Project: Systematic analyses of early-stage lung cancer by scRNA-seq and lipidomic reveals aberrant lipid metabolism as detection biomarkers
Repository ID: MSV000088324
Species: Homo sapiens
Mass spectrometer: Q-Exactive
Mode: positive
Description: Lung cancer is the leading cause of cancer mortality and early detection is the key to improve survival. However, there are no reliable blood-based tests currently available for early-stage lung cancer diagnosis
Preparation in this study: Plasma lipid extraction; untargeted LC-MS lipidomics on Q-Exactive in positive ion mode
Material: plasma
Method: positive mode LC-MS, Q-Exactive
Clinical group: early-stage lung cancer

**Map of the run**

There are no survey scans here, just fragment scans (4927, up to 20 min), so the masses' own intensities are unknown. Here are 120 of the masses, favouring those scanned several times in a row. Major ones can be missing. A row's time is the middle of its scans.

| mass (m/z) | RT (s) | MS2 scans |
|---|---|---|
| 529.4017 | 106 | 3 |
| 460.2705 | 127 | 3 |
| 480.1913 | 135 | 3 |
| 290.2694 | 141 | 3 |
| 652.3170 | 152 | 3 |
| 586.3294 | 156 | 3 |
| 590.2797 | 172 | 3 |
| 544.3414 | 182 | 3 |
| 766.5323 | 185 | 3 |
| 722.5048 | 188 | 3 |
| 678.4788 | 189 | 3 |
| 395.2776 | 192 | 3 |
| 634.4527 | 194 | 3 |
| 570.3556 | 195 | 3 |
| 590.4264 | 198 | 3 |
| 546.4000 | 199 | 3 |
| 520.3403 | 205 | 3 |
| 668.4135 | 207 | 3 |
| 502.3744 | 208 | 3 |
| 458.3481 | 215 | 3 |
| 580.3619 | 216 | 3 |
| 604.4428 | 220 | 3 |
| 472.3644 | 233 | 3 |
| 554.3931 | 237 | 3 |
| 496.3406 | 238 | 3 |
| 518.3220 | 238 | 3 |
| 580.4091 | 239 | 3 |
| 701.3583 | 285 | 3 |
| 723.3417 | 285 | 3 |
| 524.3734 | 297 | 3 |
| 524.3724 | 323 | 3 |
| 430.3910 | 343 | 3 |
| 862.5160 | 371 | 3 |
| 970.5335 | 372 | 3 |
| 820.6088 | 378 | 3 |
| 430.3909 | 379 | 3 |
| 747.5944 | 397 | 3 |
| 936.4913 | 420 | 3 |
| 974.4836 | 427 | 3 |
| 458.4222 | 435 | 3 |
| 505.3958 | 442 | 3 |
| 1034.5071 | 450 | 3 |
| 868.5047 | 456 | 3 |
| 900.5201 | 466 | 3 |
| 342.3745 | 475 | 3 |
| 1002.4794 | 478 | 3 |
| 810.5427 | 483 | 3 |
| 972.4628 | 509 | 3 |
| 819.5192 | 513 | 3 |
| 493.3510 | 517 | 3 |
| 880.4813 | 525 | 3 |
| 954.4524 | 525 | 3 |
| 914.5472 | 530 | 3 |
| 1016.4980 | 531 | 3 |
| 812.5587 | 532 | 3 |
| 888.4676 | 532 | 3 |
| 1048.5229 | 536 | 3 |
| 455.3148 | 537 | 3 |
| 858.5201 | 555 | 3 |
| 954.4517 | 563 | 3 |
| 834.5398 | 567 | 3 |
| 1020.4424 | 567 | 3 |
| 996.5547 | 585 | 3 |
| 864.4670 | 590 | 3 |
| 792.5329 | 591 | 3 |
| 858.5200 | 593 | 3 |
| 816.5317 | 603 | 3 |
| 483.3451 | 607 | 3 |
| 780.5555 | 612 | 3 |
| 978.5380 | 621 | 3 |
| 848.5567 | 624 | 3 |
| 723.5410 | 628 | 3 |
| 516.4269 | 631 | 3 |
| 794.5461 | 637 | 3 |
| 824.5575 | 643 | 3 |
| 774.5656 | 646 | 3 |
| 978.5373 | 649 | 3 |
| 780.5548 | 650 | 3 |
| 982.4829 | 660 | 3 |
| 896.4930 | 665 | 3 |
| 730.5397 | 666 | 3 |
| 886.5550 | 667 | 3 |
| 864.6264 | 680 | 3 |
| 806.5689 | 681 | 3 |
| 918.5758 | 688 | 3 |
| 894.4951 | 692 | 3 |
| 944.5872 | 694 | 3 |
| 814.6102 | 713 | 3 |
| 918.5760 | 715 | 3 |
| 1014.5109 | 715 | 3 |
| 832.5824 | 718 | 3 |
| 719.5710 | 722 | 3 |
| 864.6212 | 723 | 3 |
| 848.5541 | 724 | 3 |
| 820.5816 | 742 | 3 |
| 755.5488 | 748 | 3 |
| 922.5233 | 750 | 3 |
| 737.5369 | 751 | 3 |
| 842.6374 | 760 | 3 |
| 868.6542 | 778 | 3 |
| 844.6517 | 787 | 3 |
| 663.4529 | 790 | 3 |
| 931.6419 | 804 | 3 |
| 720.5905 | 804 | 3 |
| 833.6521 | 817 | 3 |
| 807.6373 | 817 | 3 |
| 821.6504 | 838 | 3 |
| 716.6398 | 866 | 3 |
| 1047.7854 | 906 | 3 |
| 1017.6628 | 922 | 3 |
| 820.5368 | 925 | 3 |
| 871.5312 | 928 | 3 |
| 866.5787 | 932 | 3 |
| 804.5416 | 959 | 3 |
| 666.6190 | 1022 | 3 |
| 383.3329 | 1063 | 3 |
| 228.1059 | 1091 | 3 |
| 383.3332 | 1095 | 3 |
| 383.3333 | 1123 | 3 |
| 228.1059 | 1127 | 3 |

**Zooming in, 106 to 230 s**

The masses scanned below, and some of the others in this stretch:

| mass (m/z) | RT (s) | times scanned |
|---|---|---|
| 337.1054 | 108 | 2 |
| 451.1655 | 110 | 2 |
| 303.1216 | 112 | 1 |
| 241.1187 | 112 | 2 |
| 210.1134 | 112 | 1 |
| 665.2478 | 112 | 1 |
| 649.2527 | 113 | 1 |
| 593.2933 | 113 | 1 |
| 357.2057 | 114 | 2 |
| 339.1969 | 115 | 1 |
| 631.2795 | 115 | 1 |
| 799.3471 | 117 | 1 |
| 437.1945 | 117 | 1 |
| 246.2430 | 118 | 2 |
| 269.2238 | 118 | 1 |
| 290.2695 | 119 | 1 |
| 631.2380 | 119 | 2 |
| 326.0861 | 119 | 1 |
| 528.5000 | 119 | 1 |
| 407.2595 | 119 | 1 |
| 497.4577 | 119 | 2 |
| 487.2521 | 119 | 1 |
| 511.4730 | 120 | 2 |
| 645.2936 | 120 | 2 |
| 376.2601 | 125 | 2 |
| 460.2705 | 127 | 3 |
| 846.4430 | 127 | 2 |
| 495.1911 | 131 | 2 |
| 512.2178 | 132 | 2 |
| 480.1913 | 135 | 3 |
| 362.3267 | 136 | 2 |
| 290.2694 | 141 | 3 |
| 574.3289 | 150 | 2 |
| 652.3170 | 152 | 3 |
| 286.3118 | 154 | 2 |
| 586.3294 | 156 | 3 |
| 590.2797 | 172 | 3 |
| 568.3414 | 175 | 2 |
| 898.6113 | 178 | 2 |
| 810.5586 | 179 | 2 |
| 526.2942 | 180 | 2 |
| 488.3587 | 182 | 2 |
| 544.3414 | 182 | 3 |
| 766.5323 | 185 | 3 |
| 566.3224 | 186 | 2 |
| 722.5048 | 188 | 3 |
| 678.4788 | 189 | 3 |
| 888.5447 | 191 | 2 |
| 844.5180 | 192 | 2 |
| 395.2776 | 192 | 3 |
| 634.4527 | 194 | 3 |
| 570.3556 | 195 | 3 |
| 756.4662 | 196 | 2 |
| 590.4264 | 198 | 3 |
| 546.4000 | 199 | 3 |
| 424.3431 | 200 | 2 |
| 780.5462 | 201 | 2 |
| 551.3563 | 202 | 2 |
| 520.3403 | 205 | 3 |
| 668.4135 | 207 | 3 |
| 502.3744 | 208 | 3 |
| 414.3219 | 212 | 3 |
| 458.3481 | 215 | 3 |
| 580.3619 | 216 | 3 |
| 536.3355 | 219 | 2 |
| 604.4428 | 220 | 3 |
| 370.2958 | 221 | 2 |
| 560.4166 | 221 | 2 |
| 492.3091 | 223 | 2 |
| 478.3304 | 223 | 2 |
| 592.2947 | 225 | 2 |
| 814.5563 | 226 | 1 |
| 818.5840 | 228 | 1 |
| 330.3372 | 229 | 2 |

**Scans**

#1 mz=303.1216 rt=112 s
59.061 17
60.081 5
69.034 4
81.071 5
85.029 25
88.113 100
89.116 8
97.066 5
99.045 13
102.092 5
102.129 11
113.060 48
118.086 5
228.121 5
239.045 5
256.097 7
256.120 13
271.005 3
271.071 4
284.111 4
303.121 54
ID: Ion formula probably C15H20NaO5+. This ion alone may not settle the call. Much of the strong signal is not assigned to this ion.

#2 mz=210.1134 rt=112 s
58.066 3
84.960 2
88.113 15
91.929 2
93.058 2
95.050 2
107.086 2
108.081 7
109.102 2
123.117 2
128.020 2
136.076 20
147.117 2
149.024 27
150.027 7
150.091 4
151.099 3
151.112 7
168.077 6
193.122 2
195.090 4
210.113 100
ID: Ion formula probably C11H16NO3+.

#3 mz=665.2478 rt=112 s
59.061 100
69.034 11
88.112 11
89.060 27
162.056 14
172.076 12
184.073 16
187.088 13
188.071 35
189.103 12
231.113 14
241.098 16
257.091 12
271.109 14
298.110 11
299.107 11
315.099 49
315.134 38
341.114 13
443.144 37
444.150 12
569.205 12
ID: Fragments with one fitting formula: 89.060 C4H9O2+, 88.112 C5H14N+, 59.061 C2H7N2+.

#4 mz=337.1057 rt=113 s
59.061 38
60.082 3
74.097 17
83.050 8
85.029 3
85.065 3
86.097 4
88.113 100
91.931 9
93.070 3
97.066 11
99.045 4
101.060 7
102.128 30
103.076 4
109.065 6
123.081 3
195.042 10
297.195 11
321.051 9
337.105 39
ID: Ion formula probably C15H22KO6+. This ion alone may not settle the call. Much of the strong signal is not assigned to this ion.

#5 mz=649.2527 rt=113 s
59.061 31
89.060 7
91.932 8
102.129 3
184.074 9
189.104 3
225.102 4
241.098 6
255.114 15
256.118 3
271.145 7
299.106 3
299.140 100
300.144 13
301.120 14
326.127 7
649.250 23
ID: Ion formula probably C33H37N4O10+. This ion alone may not settle the call.
Annotated peaks: 649.250 C33H37N4O10+ precursor | 326.127 C15H20NO7+ | 301.120 C16H17N2O4+ | 299.140 C17H19N2O3+ | 271.145 C16H19N2O2+ | 255.114 C15H15N2O2+ | 241.098 C14H13N2O2+ | 89.060 C4H9O2+ | 59.061 C2H7N2+

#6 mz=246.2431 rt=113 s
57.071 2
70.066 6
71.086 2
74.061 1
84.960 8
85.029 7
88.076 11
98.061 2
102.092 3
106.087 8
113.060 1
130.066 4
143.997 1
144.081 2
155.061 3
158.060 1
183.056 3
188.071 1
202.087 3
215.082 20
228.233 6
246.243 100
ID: The ion is C14H32NO2+.

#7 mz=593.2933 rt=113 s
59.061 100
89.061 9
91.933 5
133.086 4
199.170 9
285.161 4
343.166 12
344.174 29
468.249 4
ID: Fragments with one fitting formula: 89.061 C4H9O2+, 59.061 C2H7N2+.

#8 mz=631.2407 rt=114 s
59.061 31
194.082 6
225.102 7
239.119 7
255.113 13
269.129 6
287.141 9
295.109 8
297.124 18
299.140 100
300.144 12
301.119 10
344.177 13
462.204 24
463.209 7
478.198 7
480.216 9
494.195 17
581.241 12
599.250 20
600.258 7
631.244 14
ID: C33H35N4O9+; most likely C33H34N4O9 as [M+H]+. No structure assigned. Class: Tetrapyrroles and derivatives.
Annotated peaks: 631.244 C33H35N4O9+ precursor | 478.198 C26H28N3O6+ | 462.204 C26H28N3O5+ | 344.177 C22H22N3O+ | 301.119 C16H17N2O4+ | 299.140 C17H19N2O3+ | 297.124 C17H17N2O3+ | 295.109 C17H15N2O3+ | 287.141 C16H19N2O3+ | 269.129 C16H17N2O2+ | 255.113 C15H15N2O2+ | 239.119 C15H15N2O+ | 225.102 C14H13N2O+ | 194.082 C10H12NO3+ | 59.061 C2H7N2+

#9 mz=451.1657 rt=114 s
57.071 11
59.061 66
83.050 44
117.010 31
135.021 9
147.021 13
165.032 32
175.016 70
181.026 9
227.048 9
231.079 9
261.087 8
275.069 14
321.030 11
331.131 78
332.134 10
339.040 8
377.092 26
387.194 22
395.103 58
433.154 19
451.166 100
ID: Ion formula probably C19H33O8P2+.
Annotated peaks: 451.166 C19H33O8P2+ precursor | 433.154 C19H31O7P2+ loss of H2O | 395.103 C15H25O8P2+ loss of C4H8 | 377.092 C15H23O7P2+ loss of C4H10O | 339.040 C11H17O8P2+ | 321.030 C11H15O7P2+ | 231.079 C10H16O4P+ | 227.048 C10H12O4P+ | 181.026 C5H10O5P+ | 175.016 C6H8O4P+ | 165.032 C5H10O4P+ | 147.021 C5H8O3P+ | 135.021 C4H8O3P+ | 83.050 C5H7O+ | 57.071 C4H9+

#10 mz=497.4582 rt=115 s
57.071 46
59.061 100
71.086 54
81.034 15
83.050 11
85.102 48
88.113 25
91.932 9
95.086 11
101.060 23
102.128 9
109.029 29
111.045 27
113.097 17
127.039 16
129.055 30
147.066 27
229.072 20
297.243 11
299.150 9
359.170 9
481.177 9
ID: The ion is C31H61O4+. Class: Fatty Acyls. A better scan would help confirm this.
Annotated peaks: 297.243 C18H33O3+ | 147.066 C6H11O4+ | 129.055 C6H9O3+ | 127.039 C6H7O3+ | 113.097 C7H13O+ | 111.045 C6H7O2+ | 109.029 C6H5O2+ | 101.060 C5H9O2+ | 95.086 C7H11+ | 85.102 C6H13+ | 83.050 C5H7O+ | 81.034 C5H5O+ | 71.086 C5H11+ | 57.071 C4H9+

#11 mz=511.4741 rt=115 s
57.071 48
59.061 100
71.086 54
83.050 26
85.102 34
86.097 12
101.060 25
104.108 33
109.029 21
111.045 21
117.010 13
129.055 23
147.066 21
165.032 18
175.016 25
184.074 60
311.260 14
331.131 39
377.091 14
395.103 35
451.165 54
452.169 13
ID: Fragments with one fitting formula: 104.108 C5H14NO+, 86.097 C5H12N+, 85.102 C6H13+, 71.086 C5H11+, 59.061 C2H7N2+, 57.071 C4H9+.

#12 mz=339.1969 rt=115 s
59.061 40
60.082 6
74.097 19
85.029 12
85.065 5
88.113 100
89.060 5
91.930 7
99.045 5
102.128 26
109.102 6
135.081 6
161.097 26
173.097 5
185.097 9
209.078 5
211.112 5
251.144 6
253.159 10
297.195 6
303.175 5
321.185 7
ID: The ion is C22H27O3+. A better scan would help confirm this. Much of the strong signal is not assigned to this ion.

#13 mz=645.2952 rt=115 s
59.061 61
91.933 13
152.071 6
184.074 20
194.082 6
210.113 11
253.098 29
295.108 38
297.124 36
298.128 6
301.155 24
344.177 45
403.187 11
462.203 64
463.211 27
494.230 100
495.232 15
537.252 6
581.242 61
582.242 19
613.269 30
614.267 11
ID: C35H41N4O8+; most likely C35H40N4O8 as [M+H]+. No structure assigned.
Annotated peaks: 613.269 C34H37N4O7+ loss of CH4O | 581.242 C33H33N4O6+ | 494.230 C27H32N3O6+ | 344.177 C22H22N3O+ | 295.108 C17H15N2O3+ | 253.098 C15H13N2O2+ | 210.113 C11H16NO3+ | 194.082 C10H12NO3+ | 152.071 C8H10NO2+ | 59.061 C2H7N2+
Structure candidates for C35H40N4O8 [M+H]+, most likely first: C=CC1=C(C)C(=C(OC)c2[nH]c(C(OC)c3[nH]c(C=C4NC(=O)C(C)=C4C=C)c(C)c3CCC(=O)O)c(CCC(=O)O)c2C)NC1=O 0.19 | none of these 0.81

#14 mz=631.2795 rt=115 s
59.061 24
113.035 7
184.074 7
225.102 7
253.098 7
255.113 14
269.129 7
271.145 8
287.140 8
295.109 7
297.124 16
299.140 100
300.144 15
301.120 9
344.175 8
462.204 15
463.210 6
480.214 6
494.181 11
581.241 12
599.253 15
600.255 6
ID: C34H39N4O8+; most likely C34H38N4O8 as [M+H]+. No structure assigned. Class: Tetrapyrroles and derivatives.
Annotated peaks: 599.253 C33H35N4O7+ loss of CH4O | 581.241 C33H33N4O6+ | 494.181 C27H28NO8+ | 462.204 C26H28N3O5+ | 301.120 C16H17N2O4+ | 299.140 C17H19N2O3+ | 297.124 C17H17N2O3+ | 295.109 C17H15N2O3+ | 287.140 C16H19N2O3+ | 271.145 C16H19N2O2+ | 269.129 C16H17N2O2+ | 255.113 C15H15N2O2+ | 253.098 C15H13N2O2+ | 225.102 C14H13N2O+ | 113.035 C4H5N2O2+ | 59.061 C2H7N2+

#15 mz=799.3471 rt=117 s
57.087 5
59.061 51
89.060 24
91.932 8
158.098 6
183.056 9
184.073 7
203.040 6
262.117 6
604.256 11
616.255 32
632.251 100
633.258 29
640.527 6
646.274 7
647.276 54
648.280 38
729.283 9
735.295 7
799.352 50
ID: Fragments with one fitting formula: 158.098 C11H12N+, 89.060 C4H9O2+, 59.061 C2H7N2+.

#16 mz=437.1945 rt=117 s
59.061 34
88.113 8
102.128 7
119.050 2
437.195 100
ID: Fragments with one fitting formula: 102.128 C6H16N+, 88.113 C5H14N+, 59.061 C2H7N2+.

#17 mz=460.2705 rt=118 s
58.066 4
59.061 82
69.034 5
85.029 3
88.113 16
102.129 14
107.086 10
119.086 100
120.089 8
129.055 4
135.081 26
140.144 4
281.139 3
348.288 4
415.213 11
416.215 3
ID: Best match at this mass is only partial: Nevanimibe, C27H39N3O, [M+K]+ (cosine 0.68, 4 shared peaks). Precursor loses C2H7N to 415.213. Fragments with one fitting formula: 107.086 C8H11+, 102.129 C6H16N+, 88.113 C5H14N+, 59.061 C2H7N2+.

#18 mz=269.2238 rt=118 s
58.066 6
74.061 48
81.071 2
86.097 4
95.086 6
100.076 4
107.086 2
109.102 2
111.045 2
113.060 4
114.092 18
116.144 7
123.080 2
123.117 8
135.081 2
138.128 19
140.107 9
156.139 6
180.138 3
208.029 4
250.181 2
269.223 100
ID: Candidate ion formulas, none certain: C15H29N2O2+ 0.22. Fragments with one fitting formula: 123.117 C9H15+, 116.144 C7H18N+, 95.086 C7H11+, 86.097 C5H12N+, 74.061 C3H8NO+, 58.066 C3H8N+.

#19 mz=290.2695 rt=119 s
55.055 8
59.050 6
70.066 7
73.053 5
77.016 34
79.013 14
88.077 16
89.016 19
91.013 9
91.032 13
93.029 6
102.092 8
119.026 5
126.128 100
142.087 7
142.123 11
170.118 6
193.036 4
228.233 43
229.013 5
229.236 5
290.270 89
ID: Tentatively 2-[decyl-[2-(2-hydroxyethoxy)ethyl]amino]ethanol, CCCCCCCCCCN(CCO)CCOCCO or a related isomer (C16H35NO3, [M+H]+).
Annotated peaks: 290.270 C16H36NO3+ precursor | 228.233 C14H30NO+ loss of C2H6O2 | 142.123 C8H16NO+ | 126.128 C8H16N+ | 102.092 C5H12NO+ | 88.077 C4H10NO+ | 70.066 C4H8N+ | 59.050 C3H7O+ | 55.055 C4H7+

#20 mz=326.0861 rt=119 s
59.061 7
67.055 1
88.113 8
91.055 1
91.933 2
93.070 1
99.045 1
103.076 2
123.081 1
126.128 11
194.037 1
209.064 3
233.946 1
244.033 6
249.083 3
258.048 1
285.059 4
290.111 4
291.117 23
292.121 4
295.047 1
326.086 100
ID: Likely Midazolam, Cc1ncc2n1-c1ccc(Cl)cc1C(c1ccccc1F)=NC2 (C18H13ClFN3, [M+H]+). Class: Benzodiazepines.
Annotated peaks: 326.086 C18H14ClFN3+ precursor | 295.047 C17H9ClFN2+ loss of CH5N | 290.111 C18H13FN3+ loss of HCl | 285.059 C16H11ClFN2+ loss of C2H3N | 258.048 C15H10ClFN+ loss of C3H4N2 | 249.083 C16H10FN2+ loss of C2H4ClN | 244.033 C14H8ClFN+ loss of C4H6N2 | 93.070 C7H9+ | 91.055 C7H7+ | 67.055 C5H7+ | 59.061 C2H7N2+
Structure candidates for C18H13ClFN3 [M+H]+, most likely first: Midazolam, Cc1ncc2n1-c1ccc(Cl)cc1C(c1ccccc1F)=NC2 0.89 | none of these 0.11

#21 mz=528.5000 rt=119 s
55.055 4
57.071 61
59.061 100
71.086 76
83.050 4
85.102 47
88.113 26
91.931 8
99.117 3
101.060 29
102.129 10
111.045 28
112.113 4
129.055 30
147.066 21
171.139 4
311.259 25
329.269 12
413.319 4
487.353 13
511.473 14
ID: The ion is C32H66NO4+. Class: Fatty Acyls.
Annotated peaks: 511.473 C32H63O4+ loss of NH3 | 329.269 C19H37O4+ | 171.139 C10H19O2+ | 147.066 C6H11O4+ | 129.055 C6H9O3+ | 111.045 C6H7O2+ | 101.060 C5H9O2+ | 85.102 C6H13+ | 71.086 C5H11+ | 57.071 C4H9+

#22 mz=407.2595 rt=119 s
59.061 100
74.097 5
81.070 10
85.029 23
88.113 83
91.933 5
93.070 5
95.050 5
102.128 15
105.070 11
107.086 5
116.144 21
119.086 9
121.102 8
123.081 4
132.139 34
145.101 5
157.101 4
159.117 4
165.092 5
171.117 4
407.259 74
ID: Fragments with one fitting formula: 132.139 C7H18NO+, 121.102 C9H13+, 116.144 C7H18N+, 105.070 C8H9+, 102.128 C6H16N+, 88.113 C5H14N+, 85.029 C4H5O2+, 81.070 C6H9+, 59.061 C2H7N2+.

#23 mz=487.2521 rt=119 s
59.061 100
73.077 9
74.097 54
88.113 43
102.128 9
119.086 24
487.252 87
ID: Fragments with one fitting formula: 119.086 C9H11+, 102.128 C6H16N+, 88.113 C5H14N+, 74.097 C4H12N+, 73.077 C3H9N2+, 59.061 C2H7N2+.

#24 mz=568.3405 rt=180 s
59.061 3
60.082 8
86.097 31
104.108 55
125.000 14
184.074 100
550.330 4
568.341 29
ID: A weak lead: LPC 22:6, C30H50NO7P, [M+H]+.
Annotated peaks: 568.341 C30H51NO7P+ precursor | 550.330 C30H49NO6P+ loss of H2O | 184.074 C5H15NO4P+ | 125.000 C2H6O4P+ | 104.108 C5H14NO+ | 86.097 C5H12N+ | 60.082 C3H10N+

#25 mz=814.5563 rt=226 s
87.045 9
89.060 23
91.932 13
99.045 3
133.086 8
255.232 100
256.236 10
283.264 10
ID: Ion formula probably C40H80NO15+.
Annotated peaks: 283.264 C18H35O2+ | 255.232 C16H31O2+ | 133.086 C6H13O3+ | 89.060 C4H9O2+ | 87.045 C4H7O2+
Structure candidates for C40H76O15 [M+NH4]+, most likely first: CCCCCCCCCCCCCC(=O)OCCOCCOCCOCCOCCOCCOCCOCCOCCOCCOC(=O)CCCCC(=O)O (in silico) 0.16 | none of these 0.84

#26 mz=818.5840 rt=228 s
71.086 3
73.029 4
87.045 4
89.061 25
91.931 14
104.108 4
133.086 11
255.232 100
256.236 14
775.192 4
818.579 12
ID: [M+NH4]+ of C40H80O15; probably CCCCCCCCCCCCCC(=O)OCCOCCOCCOCCOCCOCCOCCOCCOCCOCCOCCOCCOCCO or a near isomer. Class: Fatty Acyls.
Annotated peaks: 255.232 C16H31O2+ | 133.086 C6H13O3+ | 89.061 C4H9O2+ | 73.029 C3H5O2+

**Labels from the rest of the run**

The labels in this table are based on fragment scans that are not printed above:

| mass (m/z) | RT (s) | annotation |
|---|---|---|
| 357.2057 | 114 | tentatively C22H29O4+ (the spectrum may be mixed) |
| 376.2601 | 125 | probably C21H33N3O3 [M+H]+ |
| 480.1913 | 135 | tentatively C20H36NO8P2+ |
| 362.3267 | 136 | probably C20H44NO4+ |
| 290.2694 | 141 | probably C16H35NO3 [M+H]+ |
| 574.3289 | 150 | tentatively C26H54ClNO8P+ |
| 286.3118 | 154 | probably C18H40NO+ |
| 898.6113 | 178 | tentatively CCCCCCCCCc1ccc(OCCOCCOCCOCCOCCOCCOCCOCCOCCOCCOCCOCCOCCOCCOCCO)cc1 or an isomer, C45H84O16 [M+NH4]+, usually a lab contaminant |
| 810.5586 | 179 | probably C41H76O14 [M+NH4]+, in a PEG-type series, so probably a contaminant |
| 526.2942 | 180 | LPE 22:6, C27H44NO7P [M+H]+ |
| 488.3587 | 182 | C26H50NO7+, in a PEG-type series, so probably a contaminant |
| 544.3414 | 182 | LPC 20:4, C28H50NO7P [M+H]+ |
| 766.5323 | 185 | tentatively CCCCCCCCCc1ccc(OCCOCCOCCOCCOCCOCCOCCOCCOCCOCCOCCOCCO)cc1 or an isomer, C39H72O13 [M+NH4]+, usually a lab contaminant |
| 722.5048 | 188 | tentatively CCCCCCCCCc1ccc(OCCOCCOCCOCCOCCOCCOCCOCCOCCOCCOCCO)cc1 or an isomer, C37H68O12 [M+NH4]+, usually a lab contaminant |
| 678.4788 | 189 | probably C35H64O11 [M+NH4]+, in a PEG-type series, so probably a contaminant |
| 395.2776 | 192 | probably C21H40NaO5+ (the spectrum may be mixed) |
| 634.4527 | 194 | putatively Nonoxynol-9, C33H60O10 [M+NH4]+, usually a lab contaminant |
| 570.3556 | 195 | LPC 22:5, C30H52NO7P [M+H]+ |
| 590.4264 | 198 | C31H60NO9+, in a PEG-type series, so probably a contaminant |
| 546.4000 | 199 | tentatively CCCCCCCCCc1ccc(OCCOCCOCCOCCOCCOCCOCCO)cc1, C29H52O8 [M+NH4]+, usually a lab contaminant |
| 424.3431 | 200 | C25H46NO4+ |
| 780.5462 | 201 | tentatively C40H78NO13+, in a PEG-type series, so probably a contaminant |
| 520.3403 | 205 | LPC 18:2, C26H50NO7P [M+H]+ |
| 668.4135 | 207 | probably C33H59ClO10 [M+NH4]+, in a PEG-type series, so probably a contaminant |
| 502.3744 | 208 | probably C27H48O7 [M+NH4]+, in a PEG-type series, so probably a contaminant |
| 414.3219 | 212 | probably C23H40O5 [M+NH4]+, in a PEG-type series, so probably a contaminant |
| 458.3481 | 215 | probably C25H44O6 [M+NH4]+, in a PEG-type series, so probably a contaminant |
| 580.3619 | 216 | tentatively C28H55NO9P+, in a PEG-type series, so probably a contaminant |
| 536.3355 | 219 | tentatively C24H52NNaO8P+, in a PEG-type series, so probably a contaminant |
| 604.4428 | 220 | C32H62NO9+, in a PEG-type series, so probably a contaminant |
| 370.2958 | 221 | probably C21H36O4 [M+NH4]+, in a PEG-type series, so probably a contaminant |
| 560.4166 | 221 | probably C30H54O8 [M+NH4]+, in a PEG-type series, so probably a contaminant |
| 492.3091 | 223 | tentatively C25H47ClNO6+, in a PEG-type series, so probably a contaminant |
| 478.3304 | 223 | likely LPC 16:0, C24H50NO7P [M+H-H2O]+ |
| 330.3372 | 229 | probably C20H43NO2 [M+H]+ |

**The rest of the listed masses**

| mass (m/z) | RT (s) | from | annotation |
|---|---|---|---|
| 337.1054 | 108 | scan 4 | tentatively C15H22KO6+ (the spectrum may be mixed) |
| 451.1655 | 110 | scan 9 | tentatively C19H33O8P2+ |
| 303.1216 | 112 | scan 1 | tentatively C15H20NaO5+ (the spectrum may be mixed) |
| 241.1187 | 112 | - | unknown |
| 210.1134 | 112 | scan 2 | tentatively C11H16NO3+ |
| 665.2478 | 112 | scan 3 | unknown |
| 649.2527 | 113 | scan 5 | tentatively C33H37N4O10+ |
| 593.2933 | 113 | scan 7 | unknown |
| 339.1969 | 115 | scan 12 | probably C22H27O3+ (the spectrum may be mixed) |
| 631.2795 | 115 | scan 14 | probably C34H38N4O8 [M+H]+ |
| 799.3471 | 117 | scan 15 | unknown |
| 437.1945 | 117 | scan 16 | unknown |
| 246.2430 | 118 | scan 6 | probably C14H32NO2+ |
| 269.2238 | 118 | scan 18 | unknown |
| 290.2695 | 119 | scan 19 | tentatively 2-[decyl-[2-(2-hydroxyethoxy)ethyl]amino]ethanol or an isomer, C16H35NO3 [M+H]+, usually a lab contaminant |
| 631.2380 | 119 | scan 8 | probably C33H34N4O9 [M+H]+ |
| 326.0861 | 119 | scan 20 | likely Midazolam, C18H13ClFN3 [M+H]+ |
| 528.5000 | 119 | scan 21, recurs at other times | C32H66NO4+ (perhaps background, or a peak's tail) |
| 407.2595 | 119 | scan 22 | unknown |
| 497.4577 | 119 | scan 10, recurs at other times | probably C31H61O4+ (perhaps background, or a peak's tail) |
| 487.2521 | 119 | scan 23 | unknown |
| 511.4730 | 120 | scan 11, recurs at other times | unknown (perhaps background, or a peak's tail) |
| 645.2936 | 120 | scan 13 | probably C35H40N4O8 [M+H]+ |
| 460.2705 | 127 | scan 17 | unknown |
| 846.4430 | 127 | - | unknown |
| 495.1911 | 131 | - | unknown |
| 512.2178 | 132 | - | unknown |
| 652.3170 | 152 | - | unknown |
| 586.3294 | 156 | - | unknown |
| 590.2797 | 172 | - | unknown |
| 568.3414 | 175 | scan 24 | tentatively LPC 22:6, C30H50NO7P [M+H]+ |
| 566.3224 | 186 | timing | probably [M+Na]+ of the molecule that gives 544.3414 (LPC 20:4) |
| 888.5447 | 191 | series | likely a PEG-type polymer or detergent, one of a series 44.026 Da apart in neutral mass |
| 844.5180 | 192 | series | likely a PEG-type polymer or detergent, one of a series 44.026 Da apart in neutral mass |
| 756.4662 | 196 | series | likely a PEG-type polymer or detergent, one of a series 44.026 Da apart in neutral mass |
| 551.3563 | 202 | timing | probably [M+Na]+ of the molecule that gives 546.4000 (tentatively CCCCCCCCCc1ccc(OCCOCCOCCOCCOCCOCCOCCO)cc1), usually a lab contaminant |
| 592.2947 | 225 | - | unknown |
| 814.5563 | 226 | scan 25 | tentatively C40H80NO15+ |
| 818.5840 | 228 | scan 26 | likely CCCCCCCCCCCCCC(=O)OCCOCCOCCOCCOCCOCCOCCOCCOCCOCCOCCOCCOCCO or an isomer, C40H80O15 [M+NH4]+, usually a lab contaminant |

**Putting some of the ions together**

- At 182 s, 2 masses probably come from one molecule, LPC 20:4 (C28H50NO7P): 544.3414 [M+H]+ and 566.3224 [M+Na]+.
- At 199 s, 2 masses probably come from one molecule, tentatively CCCCCCCCCc1ccc(OCCOCCOCCOCCOCCOCCOCCO)cc1 (C29H52O8), usually a lab contaminant: 546.4000 [M+NH4]+ and 551.3563 [M+Na]+.